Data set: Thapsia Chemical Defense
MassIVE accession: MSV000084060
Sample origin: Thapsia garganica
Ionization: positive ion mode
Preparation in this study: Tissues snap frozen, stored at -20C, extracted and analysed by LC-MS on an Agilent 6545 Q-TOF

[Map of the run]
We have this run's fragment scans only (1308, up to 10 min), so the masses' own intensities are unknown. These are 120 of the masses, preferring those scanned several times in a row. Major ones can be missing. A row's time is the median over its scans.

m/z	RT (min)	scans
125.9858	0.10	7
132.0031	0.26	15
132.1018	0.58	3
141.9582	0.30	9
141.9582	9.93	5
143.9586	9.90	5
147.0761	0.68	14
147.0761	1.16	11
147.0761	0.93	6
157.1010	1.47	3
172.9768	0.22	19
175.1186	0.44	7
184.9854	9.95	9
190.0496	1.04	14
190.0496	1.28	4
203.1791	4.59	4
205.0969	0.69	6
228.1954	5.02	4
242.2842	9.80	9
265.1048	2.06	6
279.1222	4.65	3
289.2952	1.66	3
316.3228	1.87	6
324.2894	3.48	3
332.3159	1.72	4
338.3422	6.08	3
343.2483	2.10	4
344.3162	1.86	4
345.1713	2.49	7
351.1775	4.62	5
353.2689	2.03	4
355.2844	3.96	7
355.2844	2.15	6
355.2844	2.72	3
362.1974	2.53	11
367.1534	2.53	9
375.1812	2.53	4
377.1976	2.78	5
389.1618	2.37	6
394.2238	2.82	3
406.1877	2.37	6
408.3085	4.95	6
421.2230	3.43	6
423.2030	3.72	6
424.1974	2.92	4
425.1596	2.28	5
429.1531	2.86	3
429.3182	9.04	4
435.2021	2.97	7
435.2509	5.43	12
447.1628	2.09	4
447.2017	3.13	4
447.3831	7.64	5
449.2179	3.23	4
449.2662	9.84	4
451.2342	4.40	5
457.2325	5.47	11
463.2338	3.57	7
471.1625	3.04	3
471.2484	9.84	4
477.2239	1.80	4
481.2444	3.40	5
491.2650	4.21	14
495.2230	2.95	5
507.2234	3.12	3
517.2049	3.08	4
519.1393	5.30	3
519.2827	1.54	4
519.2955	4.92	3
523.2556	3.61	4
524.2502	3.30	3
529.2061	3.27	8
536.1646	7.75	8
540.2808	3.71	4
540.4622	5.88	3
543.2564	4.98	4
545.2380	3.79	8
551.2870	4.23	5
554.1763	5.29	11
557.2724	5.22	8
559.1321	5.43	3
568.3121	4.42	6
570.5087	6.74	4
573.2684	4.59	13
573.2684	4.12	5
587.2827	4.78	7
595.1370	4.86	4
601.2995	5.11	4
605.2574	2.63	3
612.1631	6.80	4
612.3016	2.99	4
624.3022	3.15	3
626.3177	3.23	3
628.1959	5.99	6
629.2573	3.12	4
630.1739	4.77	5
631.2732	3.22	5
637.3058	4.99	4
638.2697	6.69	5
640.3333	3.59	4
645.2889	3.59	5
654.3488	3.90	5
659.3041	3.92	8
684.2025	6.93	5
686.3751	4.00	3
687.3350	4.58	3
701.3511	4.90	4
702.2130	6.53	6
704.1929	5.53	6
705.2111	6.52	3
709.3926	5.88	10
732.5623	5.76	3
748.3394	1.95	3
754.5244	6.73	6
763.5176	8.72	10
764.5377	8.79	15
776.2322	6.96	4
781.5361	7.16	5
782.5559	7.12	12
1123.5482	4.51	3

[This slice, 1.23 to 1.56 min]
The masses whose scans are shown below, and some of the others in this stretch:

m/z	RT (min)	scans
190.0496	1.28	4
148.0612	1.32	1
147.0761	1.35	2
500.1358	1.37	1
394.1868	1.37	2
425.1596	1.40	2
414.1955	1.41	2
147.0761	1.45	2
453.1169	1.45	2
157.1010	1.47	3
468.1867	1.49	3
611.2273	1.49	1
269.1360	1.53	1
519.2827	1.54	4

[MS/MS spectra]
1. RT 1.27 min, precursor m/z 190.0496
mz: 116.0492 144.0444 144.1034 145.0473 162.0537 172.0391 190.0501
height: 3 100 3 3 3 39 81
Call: Likely Kynurenic acid, O=C(O)c1cc(=O)c2ccccc2[nH]1 (C10H7NO3, [M+H]+). (p = 0.78).
Annotated peaks:
144.0444 C9H6NO+ (CH2O2 lost)
172.0391 C10H6NO2+ (H2O lost)
190.0501 C10H8NO3+ (precursor)
Candidates for C10H7NO3 [M+H]+, with the chance of each:
Kynurenic acid, O=C(O)c1cc(=O)c2ccccc2[nH]1 0.78
8-hydroxy-2-quinolinecarboxylic acid, O=C(O)c1ccc2cccc(O)c2n1 0.04
other 0.18

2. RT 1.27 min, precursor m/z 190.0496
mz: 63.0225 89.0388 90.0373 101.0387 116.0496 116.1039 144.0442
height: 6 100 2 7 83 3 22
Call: [M+H]+, C10H7NO3, c12ccccc1nc(C(=O)O)cc2O, Kynurenic acid [level 2]. Class: Organoheterocyclic compounds > Quinolines and derivatives.
Annotated peaks:
63.0225 C5H3+
89.0388 C7H5+
101.0387 C8H5+ (C2H3NO3 lost)
116.0496 C8H6N+ (C2H2O3 lost)
144.0442 C9H6NO+ (CH2O2 lost)

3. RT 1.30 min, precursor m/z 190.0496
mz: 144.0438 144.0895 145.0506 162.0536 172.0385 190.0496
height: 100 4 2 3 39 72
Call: Likely Kynurenic acid, O=C(O)c1cc(=O)c2ccccc2[nH]1 (C10H7NO3, [M+H]+). (p = 0.78).
Annotated peaks:
144.0438 C9H6NO+ (CH2O2 lost)
172.0385 C10H6NO2+ (H2O lost)
190.0496 C10H8NO3+ (precursor)
Candidates for C10H7NO3 [M+H]+, with the chance of each:
Kynurenic acid, O=C(O)c1cc(=O)c2ccccc2[nH]1 0.78
8-hydroxy-2-quinolinecarboxylic acid, O=C(O)c1ccc2cccc(O)c2n1 0.04
other 0.18

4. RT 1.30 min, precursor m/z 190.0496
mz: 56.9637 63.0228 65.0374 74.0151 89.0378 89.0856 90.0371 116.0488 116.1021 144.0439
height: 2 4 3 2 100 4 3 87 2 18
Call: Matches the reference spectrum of Kynurenic acid. Formula C10H7NO3, ion [M+H]+, structure O=C(O)c1cc(O)c2ccccc2n1. Class: Organoheterocyclic compounds > Quinolines and derivatives.
Annotated peaks:
63.0228 C5H3+
65.0374 C5H5+
89.0378 C7H5+
116.0488 C8H6N+ (C2H2O3 lost)
144.0439 C9H6NO+ (CH2O2 lost)

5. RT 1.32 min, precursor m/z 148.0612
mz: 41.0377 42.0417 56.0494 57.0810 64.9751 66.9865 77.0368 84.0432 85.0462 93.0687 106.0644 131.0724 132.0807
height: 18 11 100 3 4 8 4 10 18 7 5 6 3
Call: Small ions: 56.0494 C3H6N+.

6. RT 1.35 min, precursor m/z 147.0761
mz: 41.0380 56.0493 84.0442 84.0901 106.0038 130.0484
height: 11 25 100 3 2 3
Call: Best structure, with high confidence: Glutamine, NC(=O)CCC(N)C(=O)O (C5H10N2O3, [M+H]+). (p = 0.94). Likely class: Carboxylic acids and derivatives.
Annotated peaks:
41.0380 C3H5+
56.0493 C3H6N+ (C2H5NO3 lost)
84.0442 C4H6NO+ (CH5NO2 lost)
Candidates for C5H10N2O3 [M+H]+, with the chance of each:
Glutamine, NC(=O)CCC(N)C(=O)O 0.94
other 0.06

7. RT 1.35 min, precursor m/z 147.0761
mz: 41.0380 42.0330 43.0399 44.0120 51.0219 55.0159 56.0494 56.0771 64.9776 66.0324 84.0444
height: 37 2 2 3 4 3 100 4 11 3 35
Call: Likely Glutamine, NC(=O)CCC(N)C(=O)O (C5H10N2O3, [M+H]+). (p = 0.87). Likely class: Carboxylic acids and derivatives.
Annotated peaks:
41.0380 C3H5+
56.0494 C3H6N+ (C2H5NO3 lost)
84.0444 C4H6NO+ (CH5NO2 lost)
Candidates for C5H10N2O3 [M+H]+, with the chance of each:
Glutamine, NC(=O)CCC(N)C(=O)O 0.87
other 0.13

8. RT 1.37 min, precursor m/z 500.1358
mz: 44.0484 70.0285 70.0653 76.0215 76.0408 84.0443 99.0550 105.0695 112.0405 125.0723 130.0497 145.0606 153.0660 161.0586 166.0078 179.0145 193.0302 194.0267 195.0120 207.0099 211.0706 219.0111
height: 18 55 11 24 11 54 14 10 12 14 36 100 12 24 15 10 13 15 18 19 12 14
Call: Small ions: 145.0606 C5H9N2O3+, 130.0497 C5H8NO3+, 105.0695 C8H9+, 99.0550 C4H7N2O+, 84.0443 C4H6NO+, 70.0653 C4H8N+, 70.0285 C3H4NO+. Possible markers: 84.0443 (glutamate or glutamine fragment).

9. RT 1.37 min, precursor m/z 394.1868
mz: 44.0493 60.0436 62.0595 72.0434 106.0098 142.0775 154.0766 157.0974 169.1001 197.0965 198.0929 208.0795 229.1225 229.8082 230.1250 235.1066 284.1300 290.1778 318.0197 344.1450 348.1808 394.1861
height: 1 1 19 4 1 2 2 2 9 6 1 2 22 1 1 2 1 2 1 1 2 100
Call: Small ions: 169.1001 C13H13+, 62.0595 C2H8NO+, 60.0436 C2H6NO+.

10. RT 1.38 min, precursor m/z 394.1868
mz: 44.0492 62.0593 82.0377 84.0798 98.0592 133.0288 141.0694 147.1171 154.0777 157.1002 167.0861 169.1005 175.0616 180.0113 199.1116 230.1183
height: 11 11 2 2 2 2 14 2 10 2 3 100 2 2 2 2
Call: Small ions: 169.1005 C13H13+, 141.0694 C11H9+, 62.0593 C2H8NO+, 44.0492 C2H6N+.

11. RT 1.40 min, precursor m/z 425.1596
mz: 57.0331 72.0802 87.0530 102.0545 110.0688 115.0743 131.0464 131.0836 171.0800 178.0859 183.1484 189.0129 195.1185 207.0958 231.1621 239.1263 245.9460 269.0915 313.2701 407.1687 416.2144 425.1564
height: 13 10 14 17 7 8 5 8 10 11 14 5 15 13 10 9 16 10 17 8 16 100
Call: Small ions: 102.0545 C4H8NO2+, 72.0802 C4H10N+, 57.0331 C3H5O+.

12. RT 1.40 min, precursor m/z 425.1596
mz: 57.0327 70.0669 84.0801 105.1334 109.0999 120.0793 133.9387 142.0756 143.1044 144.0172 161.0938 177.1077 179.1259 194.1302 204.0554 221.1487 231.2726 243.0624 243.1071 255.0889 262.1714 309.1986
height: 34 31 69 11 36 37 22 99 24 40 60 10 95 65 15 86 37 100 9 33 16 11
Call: Small ions: 84.0801 C5H10N+, 57.0327 C3H5O+. Possible markers: 84.0801 (lysine or pipecolate immonium).

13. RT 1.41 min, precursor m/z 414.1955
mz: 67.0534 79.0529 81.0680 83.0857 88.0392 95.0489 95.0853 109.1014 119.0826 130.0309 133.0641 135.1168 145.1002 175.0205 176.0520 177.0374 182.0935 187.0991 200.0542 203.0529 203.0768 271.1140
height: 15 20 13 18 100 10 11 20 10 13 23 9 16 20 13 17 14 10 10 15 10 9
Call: Small ions: 145.1002 C11H13+, 135.1168 C10H15+, 109.1014 C8H13+, 95.0853 C7H11+, 95.0489 C6H7O+, 88.0392 C3H6NO2+, 83.0857 C6H11+.

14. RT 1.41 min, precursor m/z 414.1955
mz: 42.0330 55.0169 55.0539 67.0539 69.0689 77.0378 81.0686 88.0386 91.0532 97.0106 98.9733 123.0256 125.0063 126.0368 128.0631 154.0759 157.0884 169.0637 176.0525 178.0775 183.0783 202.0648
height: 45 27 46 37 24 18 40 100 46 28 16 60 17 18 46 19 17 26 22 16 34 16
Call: Small ions: 88.0386 C3H6NO2+, 77.0378 C6H5+, 67.0539 C5H7+, 55.0539 C4H7+.

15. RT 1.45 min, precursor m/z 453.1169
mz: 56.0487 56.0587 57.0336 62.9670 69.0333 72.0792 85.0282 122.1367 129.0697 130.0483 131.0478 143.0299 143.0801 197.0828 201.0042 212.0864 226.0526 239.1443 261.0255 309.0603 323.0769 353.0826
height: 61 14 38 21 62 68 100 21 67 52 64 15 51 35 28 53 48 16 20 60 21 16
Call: Small ions: 129.0697 C10H9+, 85.0282 C4H5O2+, 69.0333 C4H5O+, 57.0336 C3H5O+.

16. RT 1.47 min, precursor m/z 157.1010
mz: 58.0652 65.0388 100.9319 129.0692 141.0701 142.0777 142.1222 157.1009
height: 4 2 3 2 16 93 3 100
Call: Ion formula C12H13+; adduct and structure open. (p = 1.00).
Annotated peaks:
141.0701 C11H9+ (CH4 lost)
142.0777 C11H10+•
157.1009 C12H13+ (precursor)

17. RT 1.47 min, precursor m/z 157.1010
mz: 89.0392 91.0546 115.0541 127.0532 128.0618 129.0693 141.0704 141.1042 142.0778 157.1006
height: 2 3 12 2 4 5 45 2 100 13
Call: Ion formula C12H13+; adduct and structure open. (p = 1.00).
Annotated peaks:
115.0541 C9H7+ (C3H6 lost)
129.0693 C10H9+ (C2H4 lost)
142.0778 C11H10+•
157.1006 C12H13+ (precursor)

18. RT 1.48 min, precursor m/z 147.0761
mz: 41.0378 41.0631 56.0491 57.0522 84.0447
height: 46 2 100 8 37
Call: Likely Glutamine, NC(=O)CCC(N)C(=O)O (C5H10N2O3, [M+H]+). (p = 0.88). Likely class: Carboxylic acids and derivatives.
Annotated peaks:
41.0378 C3H5+
56.0491 C3H6N+ (C2H5NO3 lost)
84.0447 C4H6NO+ (CH5NO2 lost)
Candidates for C5H10N2O3 [M+H]+, with the chance of each:
Glutamine, NC(=O)CCC(N)C(=O)O 0.88
other 0.12

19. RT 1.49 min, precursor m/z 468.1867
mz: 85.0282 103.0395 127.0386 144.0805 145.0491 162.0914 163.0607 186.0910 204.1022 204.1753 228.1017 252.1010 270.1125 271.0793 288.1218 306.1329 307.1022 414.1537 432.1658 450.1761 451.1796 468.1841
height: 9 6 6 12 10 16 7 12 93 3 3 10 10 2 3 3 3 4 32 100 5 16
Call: Likely formula C22H29NO10 ([M+H]+, ion C22H30NO10+). (p = 0.98).
Annotated peaks:
85.0282 C4H5O2+
103.0395 C4H7O3+
127.0386 C6H7O3+
144.0805 C10H10N+
145.0491 C6H9O4+
162.0914 C10H12NO+
186.0910 C12H12NO+
204.1022 C12H14NO2+
252.1010 C16H14NO2+
270.1125 C16H16NO3+
468.1841 C22H30NO10+ (precursor)
Candidates for C22H29NO10 [M+H]+, with the chance of each:
CC(O)(CC(=O)O)CC(=O)OCC1OC(OCCc2c[nH]c3ccccc23)C(O)C(O)C1O (in silico) 0.22
other 0.78

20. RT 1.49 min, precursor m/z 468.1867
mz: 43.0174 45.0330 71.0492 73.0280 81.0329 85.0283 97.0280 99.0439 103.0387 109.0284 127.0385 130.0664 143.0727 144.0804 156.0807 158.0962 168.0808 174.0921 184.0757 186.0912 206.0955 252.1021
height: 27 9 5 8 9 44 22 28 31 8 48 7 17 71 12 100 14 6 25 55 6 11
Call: Likely formula C22H29NO10 ([M+H]+, ion C22H30NO10+). (p = 0.98).
Annotated peaks:
43.0174 C2H3O+
45.0330 C2H5O+
71.0492 C4H7O+
73.0280 C3H5O2+
81.0329 C5H5O+
85.0283 C4H5O2+
97.0280 C5H5O2+
99.0439 C5H7O2+
103.0387 C4H7O3+
109.0284 C6H5O2+
127.0385 C6H7O3+
143.0727 C10H9N+•
144.0804 C10H10N+
156.0807 C11H10N+
158.0962 C11H12N+
168.0808 C12H10N+
184.0757 C12H10NO+
186.0912 C12H12NO+
206.0955 C15H12N+
Candidates for C22H29NO10 [M+H]+, with the chance of each:
CC(O)(CC(=O)O)CC(=O)OCC1OC(OCCc2c[nH]c3ccccc23)C(O)C(O)C1O (in silico) 0.18
other 0.82

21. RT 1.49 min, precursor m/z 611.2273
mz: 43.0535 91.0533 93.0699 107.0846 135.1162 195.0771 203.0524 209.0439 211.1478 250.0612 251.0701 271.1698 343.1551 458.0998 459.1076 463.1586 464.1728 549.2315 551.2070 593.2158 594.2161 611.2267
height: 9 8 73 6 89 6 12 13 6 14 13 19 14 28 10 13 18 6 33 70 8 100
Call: Losses from the precursor: H2O to 593.2158. Small ions: 135.1162 C10H15+, 107.0846 C8H11+, 93.0699 C7H9+, 91.0533 C7H7+, 43.0535 C3H7+.

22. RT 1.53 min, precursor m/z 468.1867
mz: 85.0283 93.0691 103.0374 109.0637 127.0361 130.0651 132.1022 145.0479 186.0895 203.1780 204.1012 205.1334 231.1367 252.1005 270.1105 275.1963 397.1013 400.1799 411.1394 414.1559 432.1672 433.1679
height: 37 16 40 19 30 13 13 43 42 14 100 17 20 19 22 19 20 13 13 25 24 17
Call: Ion formula C22H30NO10+; adduct and structure open. This scan alone may not settle the call.

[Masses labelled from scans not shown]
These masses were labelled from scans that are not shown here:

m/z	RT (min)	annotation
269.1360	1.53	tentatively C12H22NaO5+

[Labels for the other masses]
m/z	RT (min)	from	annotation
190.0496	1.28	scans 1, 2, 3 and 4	likely Kynurenic acid, C10H7NO3 [M+H]+
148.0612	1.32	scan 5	unknown
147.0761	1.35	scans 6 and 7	Glutamine, C5H10N2O3 [M+H]+
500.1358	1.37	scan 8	unknown
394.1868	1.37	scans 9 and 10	unknown
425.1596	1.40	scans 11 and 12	unknown
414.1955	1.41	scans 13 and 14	unknown
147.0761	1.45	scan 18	likely Glutamine, C5H10N2O3 [M+H]+
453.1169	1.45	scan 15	unknown
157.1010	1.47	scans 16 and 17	C12H13+
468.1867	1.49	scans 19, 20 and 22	probably C22H29NO10 [M+H]+
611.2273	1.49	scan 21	unknown
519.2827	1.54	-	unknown